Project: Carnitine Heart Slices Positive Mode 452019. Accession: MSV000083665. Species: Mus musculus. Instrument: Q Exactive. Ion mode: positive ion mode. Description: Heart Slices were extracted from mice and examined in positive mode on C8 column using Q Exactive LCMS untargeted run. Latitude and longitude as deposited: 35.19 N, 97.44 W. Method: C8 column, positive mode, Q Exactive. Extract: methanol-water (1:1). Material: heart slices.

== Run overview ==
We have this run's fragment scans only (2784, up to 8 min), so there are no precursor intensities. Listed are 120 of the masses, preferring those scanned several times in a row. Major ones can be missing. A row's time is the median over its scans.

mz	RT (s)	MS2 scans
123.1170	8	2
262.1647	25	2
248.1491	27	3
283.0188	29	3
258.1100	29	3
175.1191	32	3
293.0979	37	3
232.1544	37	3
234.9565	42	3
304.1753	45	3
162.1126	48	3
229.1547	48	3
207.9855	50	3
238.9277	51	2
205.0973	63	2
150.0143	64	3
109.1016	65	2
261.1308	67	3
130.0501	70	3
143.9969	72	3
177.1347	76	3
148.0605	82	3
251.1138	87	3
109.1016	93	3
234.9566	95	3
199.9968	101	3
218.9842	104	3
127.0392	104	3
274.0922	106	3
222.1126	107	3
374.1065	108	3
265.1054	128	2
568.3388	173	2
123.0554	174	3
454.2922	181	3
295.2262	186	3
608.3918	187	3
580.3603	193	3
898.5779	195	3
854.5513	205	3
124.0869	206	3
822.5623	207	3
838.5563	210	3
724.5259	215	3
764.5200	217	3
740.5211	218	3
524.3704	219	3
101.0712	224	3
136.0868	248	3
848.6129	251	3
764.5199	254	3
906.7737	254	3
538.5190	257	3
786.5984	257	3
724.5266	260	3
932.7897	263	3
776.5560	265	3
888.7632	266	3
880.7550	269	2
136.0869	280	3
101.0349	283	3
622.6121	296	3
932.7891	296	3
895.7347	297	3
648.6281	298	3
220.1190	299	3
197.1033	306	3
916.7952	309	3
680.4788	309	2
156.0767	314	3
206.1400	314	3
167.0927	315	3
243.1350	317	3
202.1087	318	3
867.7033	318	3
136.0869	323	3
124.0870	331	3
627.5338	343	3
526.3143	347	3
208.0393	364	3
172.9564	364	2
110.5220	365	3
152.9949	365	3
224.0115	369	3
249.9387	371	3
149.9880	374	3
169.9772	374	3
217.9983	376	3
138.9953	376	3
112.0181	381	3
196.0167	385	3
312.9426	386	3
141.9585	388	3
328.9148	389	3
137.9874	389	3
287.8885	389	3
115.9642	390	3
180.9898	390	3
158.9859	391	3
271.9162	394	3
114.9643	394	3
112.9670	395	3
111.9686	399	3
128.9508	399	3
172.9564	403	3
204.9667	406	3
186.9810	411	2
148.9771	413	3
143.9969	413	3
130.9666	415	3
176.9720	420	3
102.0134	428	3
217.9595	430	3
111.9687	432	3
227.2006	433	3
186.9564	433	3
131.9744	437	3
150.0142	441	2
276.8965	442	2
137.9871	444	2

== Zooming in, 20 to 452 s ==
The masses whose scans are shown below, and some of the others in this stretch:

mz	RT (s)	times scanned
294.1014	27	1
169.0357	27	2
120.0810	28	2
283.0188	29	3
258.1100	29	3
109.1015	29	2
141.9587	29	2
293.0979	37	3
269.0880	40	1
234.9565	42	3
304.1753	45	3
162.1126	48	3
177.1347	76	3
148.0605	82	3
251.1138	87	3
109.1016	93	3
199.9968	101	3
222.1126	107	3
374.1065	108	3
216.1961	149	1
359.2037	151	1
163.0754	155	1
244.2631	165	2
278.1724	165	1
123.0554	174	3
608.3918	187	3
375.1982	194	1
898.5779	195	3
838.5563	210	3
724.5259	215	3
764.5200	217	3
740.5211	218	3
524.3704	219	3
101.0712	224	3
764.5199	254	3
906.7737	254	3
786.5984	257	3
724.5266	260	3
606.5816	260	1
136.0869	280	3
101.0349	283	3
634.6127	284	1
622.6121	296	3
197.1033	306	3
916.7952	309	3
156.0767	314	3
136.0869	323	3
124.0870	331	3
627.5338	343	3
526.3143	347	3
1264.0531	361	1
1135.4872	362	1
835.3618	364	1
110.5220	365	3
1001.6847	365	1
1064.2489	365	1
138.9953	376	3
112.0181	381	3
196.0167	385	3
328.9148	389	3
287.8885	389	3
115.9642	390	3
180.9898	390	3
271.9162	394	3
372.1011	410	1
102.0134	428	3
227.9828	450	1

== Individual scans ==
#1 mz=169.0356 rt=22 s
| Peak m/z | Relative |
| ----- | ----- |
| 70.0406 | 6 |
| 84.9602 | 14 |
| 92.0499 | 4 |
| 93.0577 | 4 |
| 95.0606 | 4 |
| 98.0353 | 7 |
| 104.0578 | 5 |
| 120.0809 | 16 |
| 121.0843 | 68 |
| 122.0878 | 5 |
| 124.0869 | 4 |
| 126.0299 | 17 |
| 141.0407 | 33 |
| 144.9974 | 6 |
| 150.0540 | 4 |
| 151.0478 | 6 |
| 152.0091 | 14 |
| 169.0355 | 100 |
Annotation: The ion is C5H5N4O3+.

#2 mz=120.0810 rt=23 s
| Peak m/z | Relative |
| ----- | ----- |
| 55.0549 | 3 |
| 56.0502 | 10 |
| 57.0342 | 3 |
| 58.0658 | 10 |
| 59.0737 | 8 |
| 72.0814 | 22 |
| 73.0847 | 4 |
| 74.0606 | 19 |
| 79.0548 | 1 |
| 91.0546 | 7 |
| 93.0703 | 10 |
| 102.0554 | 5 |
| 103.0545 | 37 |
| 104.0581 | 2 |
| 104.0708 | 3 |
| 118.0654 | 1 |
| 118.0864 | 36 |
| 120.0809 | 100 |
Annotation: The ion is C8H10N+.

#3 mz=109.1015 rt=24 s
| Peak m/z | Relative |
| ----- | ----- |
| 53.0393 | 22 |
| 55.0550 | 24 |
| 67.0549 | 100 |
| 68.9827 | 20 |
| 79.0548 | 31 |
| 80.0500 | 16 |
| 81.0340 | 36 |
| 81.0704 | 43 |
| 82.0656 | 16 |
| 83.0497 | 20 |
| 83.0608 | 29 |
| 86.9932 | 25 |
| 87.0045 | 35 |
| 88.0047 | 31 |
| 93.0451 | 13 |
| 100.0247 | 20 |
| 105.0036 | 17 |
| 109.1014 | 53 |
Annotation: Best ion formula, uncertain: C8H13+. A better scan would help confirm this.

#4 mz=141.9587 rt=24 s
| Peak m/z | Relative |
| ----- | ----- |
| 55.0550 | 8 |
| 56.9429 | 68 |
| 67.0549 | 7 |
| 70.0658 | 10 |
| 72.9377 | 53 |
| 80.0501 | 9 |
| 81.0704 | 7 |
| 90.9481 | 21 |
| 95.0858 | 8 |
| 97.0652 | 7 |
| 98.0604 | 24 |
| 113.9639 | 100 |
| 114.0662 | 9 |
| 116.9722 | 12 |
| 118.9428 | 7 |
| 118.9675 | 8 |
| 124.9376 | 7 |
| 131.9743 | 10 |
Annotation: Likely iron adduct ion: FeC3H4NO2+. (p = 0.97)

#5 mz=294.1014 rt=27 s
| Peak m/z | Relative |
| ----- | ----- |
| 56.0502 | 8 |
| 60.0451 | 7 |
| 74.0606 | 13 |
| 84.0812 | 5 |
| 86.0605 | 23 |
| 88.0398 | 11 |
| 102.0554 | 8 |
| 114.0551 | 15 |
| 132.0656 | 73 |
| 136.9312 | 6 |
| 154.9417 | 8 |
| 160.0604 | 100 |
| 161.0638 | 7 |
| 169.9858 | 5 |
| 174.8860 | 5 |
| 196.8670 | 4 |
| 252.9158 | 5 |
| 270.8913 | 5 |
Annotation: Small ions: 132.0656 C5H10NO3+, 114.0551 C5H8NO2+, 102.0554 C4H8NO2+, 88.0398 C3H6NO2+, 86.0605 C4H8NO+, 74.0606 C3H8NO+, 60.0451 C2H6NO+, 56.0502 C3H6N+. Formula candidates: C11H20NO6S+ 0.22.

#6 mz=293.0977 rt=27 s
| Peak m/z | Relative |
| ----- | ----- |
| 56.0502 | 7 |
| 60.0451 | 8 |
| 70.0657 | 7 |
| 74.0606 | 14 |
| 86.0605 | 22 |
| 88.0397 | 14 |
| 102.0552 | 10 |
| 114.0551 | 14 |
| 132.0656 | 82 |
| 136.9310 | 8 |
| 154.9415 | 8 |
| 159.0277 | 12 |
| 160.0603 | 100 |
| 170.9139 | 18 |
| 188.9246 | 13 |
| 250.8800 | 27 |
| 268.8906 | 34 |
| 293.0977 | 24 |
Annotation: [M+H]+ of C10H16N2O8, probably EDTA, O=C(O)CN(CCN(CC(=O)O)CC(=O)O)CC(=O)O. (p = 0.89). Class: Carboxylic acids and derivatives.
Ranked candidates for C10H16N2O8 [M+H]+: EDTA, O=C(O)CN(CCN(CC(=O)O)CC(=O)O)CC(=O)O 0.89; something else 0.11
Peak formulas, by exact mass: 293.0977 precursor; 160.0603 C6H10NO4+ (*CCN(CC(=O)O)CC(=O)O); 132.0656 C5H10NO3+; 114.0551 C5H8NO2+; 102.0552 C4H8NO2+; 88.0397 C3H6NO2+; 86.0605 C4H8NO+; 74.0606 C3H8NO+; 70.0657 C4H8N+; 60.0451 C2H6NO+; 56.0502 C3H6N+

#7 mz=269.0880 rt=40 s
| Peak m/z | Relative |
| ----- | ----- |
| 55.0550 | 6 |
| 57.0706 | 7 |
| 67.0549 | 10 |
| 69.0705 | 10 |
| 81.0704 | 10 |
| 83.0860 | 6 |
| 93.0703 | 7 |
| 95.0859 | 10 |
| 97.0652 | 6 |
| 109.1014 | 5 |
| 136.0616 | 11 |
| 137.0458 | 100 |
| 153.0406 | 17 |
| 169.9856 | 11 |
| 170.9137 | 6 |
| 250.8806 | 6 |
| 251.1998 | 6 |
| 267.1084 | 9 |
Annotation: C10H13N4O5+; most likely C10H12N4O5 as [M+H]+. No structure assigned. (p = 0.99).
Ranked candidates for C10H12N4O5 [M+H]+: Allopurinol riboside, OCC1OC(n2ncc3c(O)ncnc32)C(O)C1O 0.10; Inosine, O=c1nc[nH]c2c1ncn2C1OC(CO)C(O)C1O 0.09; something else 0.81
Peak formulas, by exact mass: 153.0406 C5H5N4O2+; 137.0458 C5H5N4O+; 136.0616 C4H10NO4+; 109.1014 C8H13+; 97.0652 C6H9O+; 95.0859 C7H11+; 93.0703 C7H9+; 83.0860 C6H11+; 81.0704 C6H9+; 69.0705 C5H9+; 67.0549 C5H7+; 57.0706 C4H9+; 55.0550 C4H7+

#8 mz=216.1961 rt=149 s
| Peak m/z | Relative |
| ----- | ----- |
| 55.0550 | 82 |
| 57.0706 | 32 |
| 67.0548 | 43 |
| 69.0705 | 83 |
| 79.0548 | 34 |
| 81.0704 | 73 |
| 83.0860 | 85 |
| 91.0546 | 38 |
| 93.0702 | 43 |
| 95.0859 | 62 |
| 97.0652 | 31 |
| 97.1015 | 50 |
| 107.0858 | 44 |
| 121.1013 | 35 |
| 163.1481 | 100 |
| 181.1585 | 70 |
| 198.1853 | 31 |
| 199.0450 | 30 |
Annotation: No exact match. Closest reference: 12-Hydroxy lauric acid, O=C(O)CCCCCCCCCCCO ([M+H]+ 217.1798), shifted by -0.9840 (+HN -O). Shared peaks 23, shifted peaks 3. Likely C12H25NO2, observed as [M+H]+. Probably O replaced by NH (such as acid to amide); the site is not known. The link is tentative.
Peak formulas, by exact mass: 198.1853 C12H24NO+ (H2O lost); 181.1585 C12H21O+ (H2O + NH3 lost); 163.1481 C12H19+ (2 H2O + NH3 lost); 121.1013 C9H13+; 107.0858 C8H11+; 97.1015 C7H13+; 97.0652 C6H9O+; 95.0859 C7H11+; 93.0702 C7H9+; 83.0860 C6H11+; 81.0704 C6H9+; 79.0548 C6H7+; 69.0705 C5H9+; 67.0548 C5H7+; 57.0706 C4H9+; 55.0550 C4H7+

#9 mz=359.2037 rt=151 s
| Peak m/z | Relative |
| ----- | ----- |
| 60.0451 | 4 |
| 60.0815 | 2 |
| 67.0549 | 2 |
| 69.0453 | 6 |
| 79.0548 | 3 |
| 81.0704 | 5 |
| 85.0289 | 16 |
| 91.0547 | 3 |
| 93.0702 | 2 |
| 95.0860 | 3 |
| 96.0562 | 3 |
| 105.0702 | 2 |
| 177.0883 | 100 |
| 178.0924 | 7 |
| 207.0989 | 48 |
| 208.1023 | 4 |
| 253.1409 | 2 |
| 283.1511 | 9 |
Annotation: The ion is C14H27N6O5+. (p = 0.97).
Peak formulas, by exact mass: 283.1511 C11H19N6O3+ (C3H8O2 lost); 207.0989 C7H15N2O5+; 85.0289 C4H5O2+; 81.0704 C6H9+; 69.0453 C3H5N2+

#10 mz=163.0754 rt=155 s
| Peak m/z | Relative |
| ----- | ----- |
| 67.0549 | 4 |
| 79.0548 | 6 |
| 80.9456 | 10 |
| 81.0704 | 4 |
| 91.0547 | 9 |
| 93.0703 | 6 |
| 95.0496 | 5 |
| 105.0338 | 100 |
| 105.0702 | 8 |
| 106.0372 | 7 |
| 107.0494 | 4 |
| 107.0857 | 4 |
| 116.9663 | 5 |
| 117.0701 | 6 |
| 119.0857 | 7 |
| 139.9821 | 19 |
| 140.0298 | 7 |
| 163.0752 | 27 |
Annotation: The ion is C10H11O2+. (p = 1.00).
Peak formulas, by exact mass: 163.0752 precursor; 119.0857 C9H11+ (CO2 lost); 117.0701 C9H9+ (CH2O2 lost); 107.0857 C8H11+ (C2O2 lost); 107.0494 C7H7O+ (C3H4O lost); 105.0702 C8H9+ (C2H2O2 lost); 105.0338 C7H5O+ (C3H6O lost); 95.0496 C6H7O+ (C4H4O lost); 93.0703 C7H9+ (C3H2O2 lost); 91.0547 C7H7+ (C3H4O2 lost); 81.0704 C6H9+ (C4H2O2 lost); 79.0548 C6H7+ (C4H4O2 lost); 67.0549 C5H7+ (C5H4O2 lost)

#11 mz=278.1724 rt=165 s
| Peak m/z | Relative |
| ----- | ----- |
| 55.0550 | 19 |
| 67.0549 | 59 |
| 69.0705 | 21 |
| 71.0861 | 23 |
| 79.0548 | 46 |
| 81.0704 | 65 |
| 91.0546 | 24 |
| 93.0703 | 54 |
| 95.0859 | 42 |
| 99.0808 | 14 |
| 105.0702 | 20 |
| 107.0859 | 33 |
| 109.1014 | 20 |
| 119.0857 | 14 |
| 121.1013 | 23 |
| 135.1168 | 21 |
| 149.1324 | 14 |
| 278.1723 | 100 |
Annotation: The ion is C14H25NNaO3+. This ion alone may not settle the call. (p = 0.90).
Peak formulas, by exact mass: 278.1723 precursor; 149.1324 C11H17+; 135.1168 C10H15+; 121.1013 C9H13+; 119.0857 C9H11+; 109.1014 C8H13+; 107.0859 C8H11+; 105.0702 C8H9+; 99.0808 C6H11O+; 95.0859 C7H11+; 93.0703 C7H9+; 91.0546 C7H7+; 81.0704 C6H9+; 79.0548 C6H7+; 71.0861 C5H11+; 69.0705 C5H9+; 67.0549 C5H7+; 55.0550 C4H7+

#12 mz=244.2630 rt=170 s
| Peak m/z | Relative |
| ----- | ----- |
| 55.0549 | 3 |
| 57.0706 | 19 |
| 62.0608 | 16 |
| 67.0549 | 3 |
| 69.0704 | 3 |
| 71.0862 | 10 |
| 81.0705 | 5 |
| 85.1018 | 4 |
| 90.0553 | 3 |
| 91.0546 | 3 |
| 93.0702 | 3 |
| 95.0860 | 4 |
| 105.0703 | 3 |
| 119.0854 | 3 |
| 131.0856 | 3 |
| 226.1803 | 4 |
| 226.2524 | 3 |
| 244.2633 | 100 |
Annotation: C15H34NO+; most likely C15H33NO as [M+H]+. No structure assigned. (p = 0.95).
Ranked candidates for C15H33NO [M+H]+: 2-(tridecan-2-ylamino)ethanol, CCCCCCCCCCCC(C)NCCO 0.11; something else 0.89
Peak formulas, by exact mass: 244.2633 precursor; 226.2524 C15H32N+ (H2O lost); 95.0860 C7H11+; 85.1018 C6H13+; 81.0705 C6H9+; 71.0862 C5H11+; 69.0704 C5H9+; 67.0549 C5H7+; 62.0608 C2H8NO+; 57.0706 C4H9+; 55.0549 C4H7+

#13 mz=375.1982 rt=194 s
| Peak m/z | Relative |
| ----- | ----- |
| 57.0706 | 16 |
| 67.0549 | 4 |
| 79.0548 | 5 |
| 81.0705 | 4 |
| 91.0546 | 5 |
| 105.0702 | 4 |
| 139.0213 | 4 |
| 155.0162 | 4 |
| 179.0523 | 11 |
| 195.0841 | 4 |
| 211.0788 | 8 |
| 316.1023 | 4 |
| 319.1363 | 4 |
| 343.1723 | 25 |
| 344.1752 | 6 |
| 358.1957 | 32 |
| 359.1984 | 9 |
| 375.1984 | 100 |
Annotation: C22H31O3S+; most likely C22H30O3S as [M+H]+. No structure assigned. (p = 0.77).
Ranked candidates for C22H30O3S [M+H]+: Cc1cc(O)c(C(C)(C)C)cc1S(=O)c1cc(C(C)(C)C)c(O)cc1C 0.18; Cc1cc(S(=O)c2cc(C)c(O)c(C(C)(C)C)c2)cc(C(C)(C)C)c1O 0.13; something else 0.69
Peak formulas, by exact mass: 375.1984 precursor; 358.1957 C22H30O2S+•; 343.1723 C21H27O2S+ (CH4O lost); 319.1363 C18H23O3S+ (C4H8 lost); 211.0788 C11H15O2S+; 195.0841 C11H15OS+; 179.0523 C10H11OS+; 155.0162 C7H7O2S+; 139.0213 C7H7OS+; 105.0702 C8H9+; 91.0546 C7H7+; 81.0705 C6H9+; 79.0548 C6H7+; 67.0549 C5H7+; 57.0706 C4H9+

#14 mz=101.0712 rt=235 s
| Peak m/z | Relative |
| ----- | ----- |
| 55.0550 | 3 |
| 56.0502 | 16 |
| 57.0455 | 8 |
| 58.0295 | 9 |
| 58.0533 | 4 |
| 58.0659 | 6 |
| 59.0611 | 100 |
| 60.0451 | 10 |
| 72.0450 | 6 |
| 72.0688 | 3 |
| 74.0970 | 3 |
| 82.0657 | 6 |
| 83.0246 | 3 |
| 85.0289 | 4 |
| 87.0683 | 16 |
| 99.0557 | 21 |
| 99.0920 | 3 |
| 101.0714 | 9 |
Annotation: C4H9N2O+; most likely C4H8N2O as [M+H]+. No structure assigned. (p = 0.82).
Peak formulas, by exact mass: 101.0714 precursor; 72.0450 C3H6NO+ (CH3N lost); 60.0451 C2H6NO+ (C2H3N lost); 59.0611 C2H7N2+ (C2H2O lost); 58.0659 C3H8N+ (HNCO lost); 58.0295 C2H4NO+ (C2H5N lost); 57.0455 C2H5N2+ (C2H4O lost); 56.0502 C3H6N+ (CH3NO lost)

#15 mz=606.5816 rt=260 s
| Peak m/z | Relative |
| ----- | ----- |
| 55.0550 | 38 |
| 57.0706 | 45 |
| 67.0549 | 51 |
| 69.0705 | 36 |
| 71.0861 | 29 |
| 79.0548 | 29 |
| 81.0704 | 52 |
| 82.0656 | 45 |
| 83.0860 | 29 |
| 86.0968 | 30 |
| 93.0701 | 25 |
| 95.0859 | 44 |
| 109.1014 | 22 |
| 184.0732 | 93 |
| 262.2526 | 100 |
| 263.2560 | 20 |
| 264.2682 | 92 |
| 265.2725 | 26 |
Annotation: [M+H]+ of Cer 39:2;O2, C39H75NO3 (rule-based lipid annotation). Sum composition; the individual chains are not resolved.
Peak formulas, by exact mass: 264.2682 C18H34N+; 262.2526 C18H32N+; 109.1014 C8H13+; 95.0859 C7H11+; 93.0701 C7H9+; 83.0860 C6H11+; 82.0656 C5H8N+; 81.0704 C6H9+; 79.0548 C6H7+; 71.0861 C5H11+; 69.0705 C5H9+; 67.0549 C5H7+; 57.0706 C4H9+; 55.0550 C4H7+

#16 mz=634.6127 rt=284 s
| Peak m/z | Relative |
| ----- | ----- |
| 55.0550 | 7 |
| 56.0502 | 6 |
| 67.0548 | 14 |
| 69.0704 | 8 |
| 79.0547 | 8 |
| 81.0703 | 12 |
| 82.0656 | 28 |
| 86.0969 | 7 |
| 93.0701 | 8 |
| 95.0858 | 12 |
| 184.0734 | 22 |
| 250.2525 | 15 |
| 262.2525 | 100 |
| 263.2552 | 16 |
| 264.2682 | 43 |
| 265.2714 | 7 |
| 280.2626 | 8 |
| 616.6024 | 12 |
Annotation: C41H80NO3+; most likely C41H79NO3 as [M+H]+. No structure assigned. (p = 0.97). Class: Sphingolipids.
Peak formulas, by exact mass: 616.6024 C41H78NO2+ (H2O lost); 264.2682 C18H34N+; 262.2525 C18H32N+; 250.2525 C17H32N+; 95.0858 C7H11+; 93.0701 C7H9+; 86.0969 C5H12N+; 82.0656 C5H8N+; 81.0703 C6H9+; 79.0547 C6H7+; 69.0704 C5H9+; 67.0548 C5H7+; 56.0502 C3H6N+; 55.0550 C4H7+

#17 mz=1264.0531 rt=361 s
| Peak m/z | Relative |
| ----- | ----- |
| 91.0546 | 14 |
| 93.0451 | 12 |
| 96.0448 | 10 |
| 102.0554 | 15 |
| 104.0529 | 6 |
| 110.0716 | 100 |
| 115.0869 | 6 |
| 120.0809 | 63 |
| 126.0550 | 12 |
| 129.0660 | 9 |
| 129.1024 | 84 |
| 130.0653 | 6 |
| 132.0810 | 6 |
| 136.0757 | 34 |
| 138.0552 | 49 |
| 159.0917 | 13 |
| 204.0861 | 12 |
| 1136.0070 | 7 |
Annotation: Small ions: 159.0917 C10H11N2+, 132.0810 C9H10N+, 130.0653 C9H8N+, 129.0660 C5H9N2O2+, 120.0809 C8H10N+, 115.0869 C5H11N2O+, 110.0716 C5H8N3+, 102.0554 C4H8NO2+, 96.0448 C5H6NO+, 93.0451 C5H5N2+, 91.0546 C7H7+. Commonly read as 120.0809 (phenylalanine immonium), 110.0716 (histidine immonium), though other structures fit.

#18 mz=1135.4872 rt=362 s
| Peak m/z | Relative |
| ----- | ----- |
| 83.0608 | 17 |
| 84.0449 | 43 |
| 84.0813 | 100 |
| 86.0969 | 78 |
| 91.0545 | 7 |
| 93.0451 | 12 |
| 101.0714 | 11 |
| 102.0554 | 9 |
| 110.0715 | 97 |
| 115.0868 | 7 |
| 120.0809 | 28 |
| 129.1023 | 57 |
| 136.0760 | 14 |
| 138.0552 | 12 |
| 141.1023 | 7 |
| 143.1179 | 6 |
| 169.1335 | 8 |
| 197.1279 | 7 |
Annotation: Small ions: 120.0809 C8H10N+, 115.0868 C5H11N2O+, 110.0715 C5H8N3+, 102.0554 C4H8NO2+, 101.0714 C4H9N2O+, 93.0451 C5H5N2+, 91.0545 C7H7+, 86.0969 C5H12N+, 84.0813 C5H10N+, 84.0449 C4H6NO+, 83.0608 C4H7N2+. Commonly read as 120.0809 (phenylalanine immonium), 110.0715 (histidine immonium), 86.0969 (leucine or isoleucine immonium), though other structures fit.

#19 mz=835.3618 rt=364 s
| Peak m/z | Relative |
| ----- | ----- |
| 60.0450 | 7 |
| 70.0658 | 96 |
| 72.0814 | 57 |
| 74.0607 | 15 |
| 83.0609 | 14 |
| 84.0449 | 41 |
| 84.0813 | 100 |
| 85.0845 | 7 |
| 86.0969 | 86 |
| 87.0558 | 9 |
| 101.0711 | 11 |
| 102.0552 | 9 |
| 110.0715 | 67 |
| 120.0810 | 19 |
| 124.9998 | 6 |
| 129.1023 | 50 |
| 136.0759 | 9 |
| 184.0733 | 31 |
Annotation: Small ions: 120.0810 C8H10N+, 110.0715 C5H8N3+, 102.0552 C4H8NO2+, 101.0711 C4H9N2O+, 87.0558 C3H7N2O+, 86.0969 C5H12N+, 84.0813 C5H10N+, 84.0449 C4H6NO+, 83.0609 C4H7N2+, 74.0607 C3H8NO+, 72.0814 C4H10N+, 70.0658 C4H8N+, 60.0450 C2H6NO+. Commonly read as 120.0810 (phenylalanine immonium), 110.0715 (histidine immonium), 84.0813 (lysine or pipecolate immonium), though other structures fit.

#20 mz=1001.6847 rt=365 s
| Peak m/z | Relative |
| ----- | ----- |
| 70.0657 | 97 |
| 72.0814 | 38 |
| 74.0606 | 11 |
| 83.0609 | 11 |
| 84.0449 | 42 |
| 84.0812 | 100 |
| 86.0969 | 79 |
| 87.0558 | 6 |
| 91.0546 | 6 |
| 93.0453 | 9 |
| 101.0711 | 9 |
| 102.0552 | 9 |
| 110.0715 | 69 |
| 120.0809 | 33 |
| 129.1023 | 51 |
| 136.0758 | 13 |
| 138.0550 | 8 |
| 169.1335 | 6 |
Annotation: Small ions: 120.0809 C8H10N+, 110.0715 C5H8N3+, 102.0552 C4H8NO2+, 101.0711 C4H9N2O+, 93.0453 C5H5N2+, 91.0546 C7H7+, 87.0558 C3H7N2O+, 86.0969 C5H12N+, 84.0812 C5H10N+, 84.0449 C4H6NO+, 83.0609 C4H7N2+, 74.0606 C3H8NO+, 72.0814 C4H10N+, 70.0657 C4H8N+. Commonly read as 120.0809 (phenylalanine immonium), 110.0715 (histidine immonium), 84.0812 (lysine or pipecolate immonium), though other structures fit.

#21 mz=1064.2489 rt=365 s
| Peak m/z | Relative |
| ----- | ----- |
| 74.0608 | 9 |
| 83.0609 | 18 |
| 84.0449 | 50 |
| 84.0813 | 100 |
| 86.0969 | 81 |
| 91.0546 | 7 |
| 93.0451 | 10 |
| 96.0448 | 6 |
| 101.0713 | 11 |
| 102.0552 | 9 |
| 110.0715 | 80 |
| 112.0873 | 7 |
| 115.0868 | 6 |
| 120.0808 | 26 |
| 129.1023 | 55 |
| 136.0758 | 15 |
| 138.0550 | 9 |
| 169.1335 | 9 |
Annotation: Small ions: 120.0808 C8H10N+, 115.0868 C5H11N2O+, 110.0715 C5H8N3+, 102.0552 C4H8NO2+, 101.0713 C4H9N2O+, 96.0448 C5H6NO+, 93.0451 C5H5N2+, 91.0546 C7H7+, 86.0969 C5H12N+, 84.0813 C5H10N+, 84.0449 C4H6NO+, 83.0609 C4H7N2+, 74.0608 C3H8NO+. Commonly read as 120.0808 (phenylalanine immonium), 110.0715 (histidine immonium), 86.0969 (leucine or isoleucine immonium), though other structures fit.

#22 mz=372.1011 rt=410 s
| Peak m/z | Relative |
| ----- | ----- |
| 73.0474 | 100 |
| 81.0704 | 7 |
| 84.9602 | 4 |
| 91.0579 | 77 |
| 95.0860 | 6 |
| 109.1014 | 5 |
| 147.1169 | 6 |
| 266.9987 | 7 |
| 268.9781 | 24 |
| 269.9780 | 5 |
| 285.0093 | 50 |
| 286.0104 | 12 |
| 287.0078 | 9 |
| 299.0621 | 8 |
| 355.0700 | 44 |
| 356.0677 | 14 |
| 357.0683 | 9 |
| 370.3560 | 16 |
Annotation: Reads as siloxane background ion. (p = 0.95)

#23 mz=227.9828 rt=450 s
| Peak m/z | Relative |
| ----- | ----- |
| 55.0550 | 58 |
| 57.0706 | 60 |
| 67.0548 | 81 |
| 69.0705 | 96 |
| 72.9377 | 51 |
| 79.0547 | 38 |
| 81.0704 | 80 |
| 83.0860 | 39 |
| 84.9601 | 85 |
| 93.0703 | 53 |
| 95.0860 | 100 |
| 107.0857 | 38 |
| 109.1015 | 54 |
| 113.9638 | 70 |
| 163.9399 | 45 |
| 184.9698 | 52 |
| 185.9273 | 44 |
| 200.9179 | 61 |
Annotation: Not annotated.

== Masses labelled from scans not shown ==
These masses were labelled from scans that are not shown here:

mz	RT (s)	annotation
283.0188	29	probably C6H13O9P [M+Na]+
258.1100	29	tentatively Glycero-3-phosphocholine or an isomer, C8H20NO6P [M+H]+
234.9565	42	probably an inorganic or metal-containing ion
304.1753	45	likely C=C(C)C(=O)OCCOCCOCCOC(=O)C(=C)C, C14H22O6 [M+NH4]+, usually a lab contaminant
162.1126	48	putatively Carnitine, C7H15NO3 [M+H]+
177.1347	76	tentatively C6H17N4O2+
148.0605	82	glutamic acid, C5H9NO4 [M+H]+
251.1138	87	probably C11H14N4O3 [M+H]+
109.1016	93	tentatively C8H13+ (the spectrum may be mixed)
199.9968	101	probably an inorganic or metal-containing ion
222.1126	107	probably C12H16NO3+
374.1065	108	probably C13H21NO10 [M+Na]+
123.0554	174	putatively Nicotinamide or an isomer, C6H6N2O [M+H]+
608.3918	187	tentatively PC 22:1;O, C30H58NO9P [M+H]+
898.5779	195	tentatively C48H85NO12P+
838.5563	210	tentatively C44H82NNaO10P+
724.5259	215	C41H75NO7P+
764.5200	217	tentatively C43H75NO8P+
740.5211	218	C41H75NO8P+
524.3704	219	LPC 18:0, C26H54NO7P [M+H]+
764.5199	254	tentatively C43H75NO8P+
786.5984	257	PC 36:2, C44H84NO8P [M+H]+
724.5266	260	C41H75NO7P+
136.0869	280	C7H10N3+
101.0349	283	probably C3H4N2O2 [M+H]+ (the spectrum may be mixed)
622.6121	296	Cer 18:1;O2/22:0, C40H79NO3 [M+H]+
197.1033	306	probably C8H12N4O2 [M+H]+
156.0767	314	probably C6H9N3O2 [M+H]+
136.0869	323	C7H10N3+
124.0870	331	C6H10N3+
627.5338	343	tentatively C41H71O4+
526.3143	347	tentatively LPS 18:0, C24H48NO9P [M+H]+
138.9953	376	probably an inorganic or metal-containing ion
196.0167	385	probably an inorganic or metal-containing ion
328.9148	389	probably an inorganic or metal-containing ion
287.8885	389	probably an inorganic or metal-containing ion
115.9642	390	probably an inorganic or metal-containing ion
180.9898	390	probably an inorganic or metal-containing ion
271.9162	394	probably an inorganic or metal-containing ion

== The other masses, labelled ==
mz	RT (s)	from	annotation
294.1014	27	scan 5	no label
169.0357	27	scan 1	probably C5H5N4O3+
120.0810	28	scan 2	probably C8H10N+
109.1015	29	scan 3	tentatively C8H13+
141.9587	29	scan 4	probably an iron adduct ion
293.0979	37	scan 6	likely EDTA, C10H16N2O8 [M+H]+, usually a lab contaminant
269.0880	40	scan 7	probably C10H12N4O5 [M+H]+
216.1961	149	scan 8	probably C12H25NO2 [M+H]+
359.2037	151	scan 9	C14H27N6O5+
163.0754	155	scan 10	C10H11O2+
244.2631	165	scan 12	probably C15H33NO [M+H]+
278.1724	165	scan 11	probably C14H25NNaO3+
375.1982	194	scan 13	probably C22H30O3S [M+H]+
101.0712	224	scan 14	probably C4H8N2O [M+H]+
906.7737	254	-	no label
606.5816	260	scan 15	Cer 39:2;O2, C39H75NO3 [M+H]+
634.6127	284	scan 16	probably C41H79NO3 [M+H]+
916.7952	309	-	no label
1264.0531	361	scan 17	no label
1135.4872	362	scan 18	no label
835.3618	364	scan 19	no label
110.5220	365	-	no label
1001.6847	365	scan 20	no label
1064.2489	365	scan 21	no label
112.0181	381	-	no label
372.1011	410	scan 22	probably a siloxane background ion
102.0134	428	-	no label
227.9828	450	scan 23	no label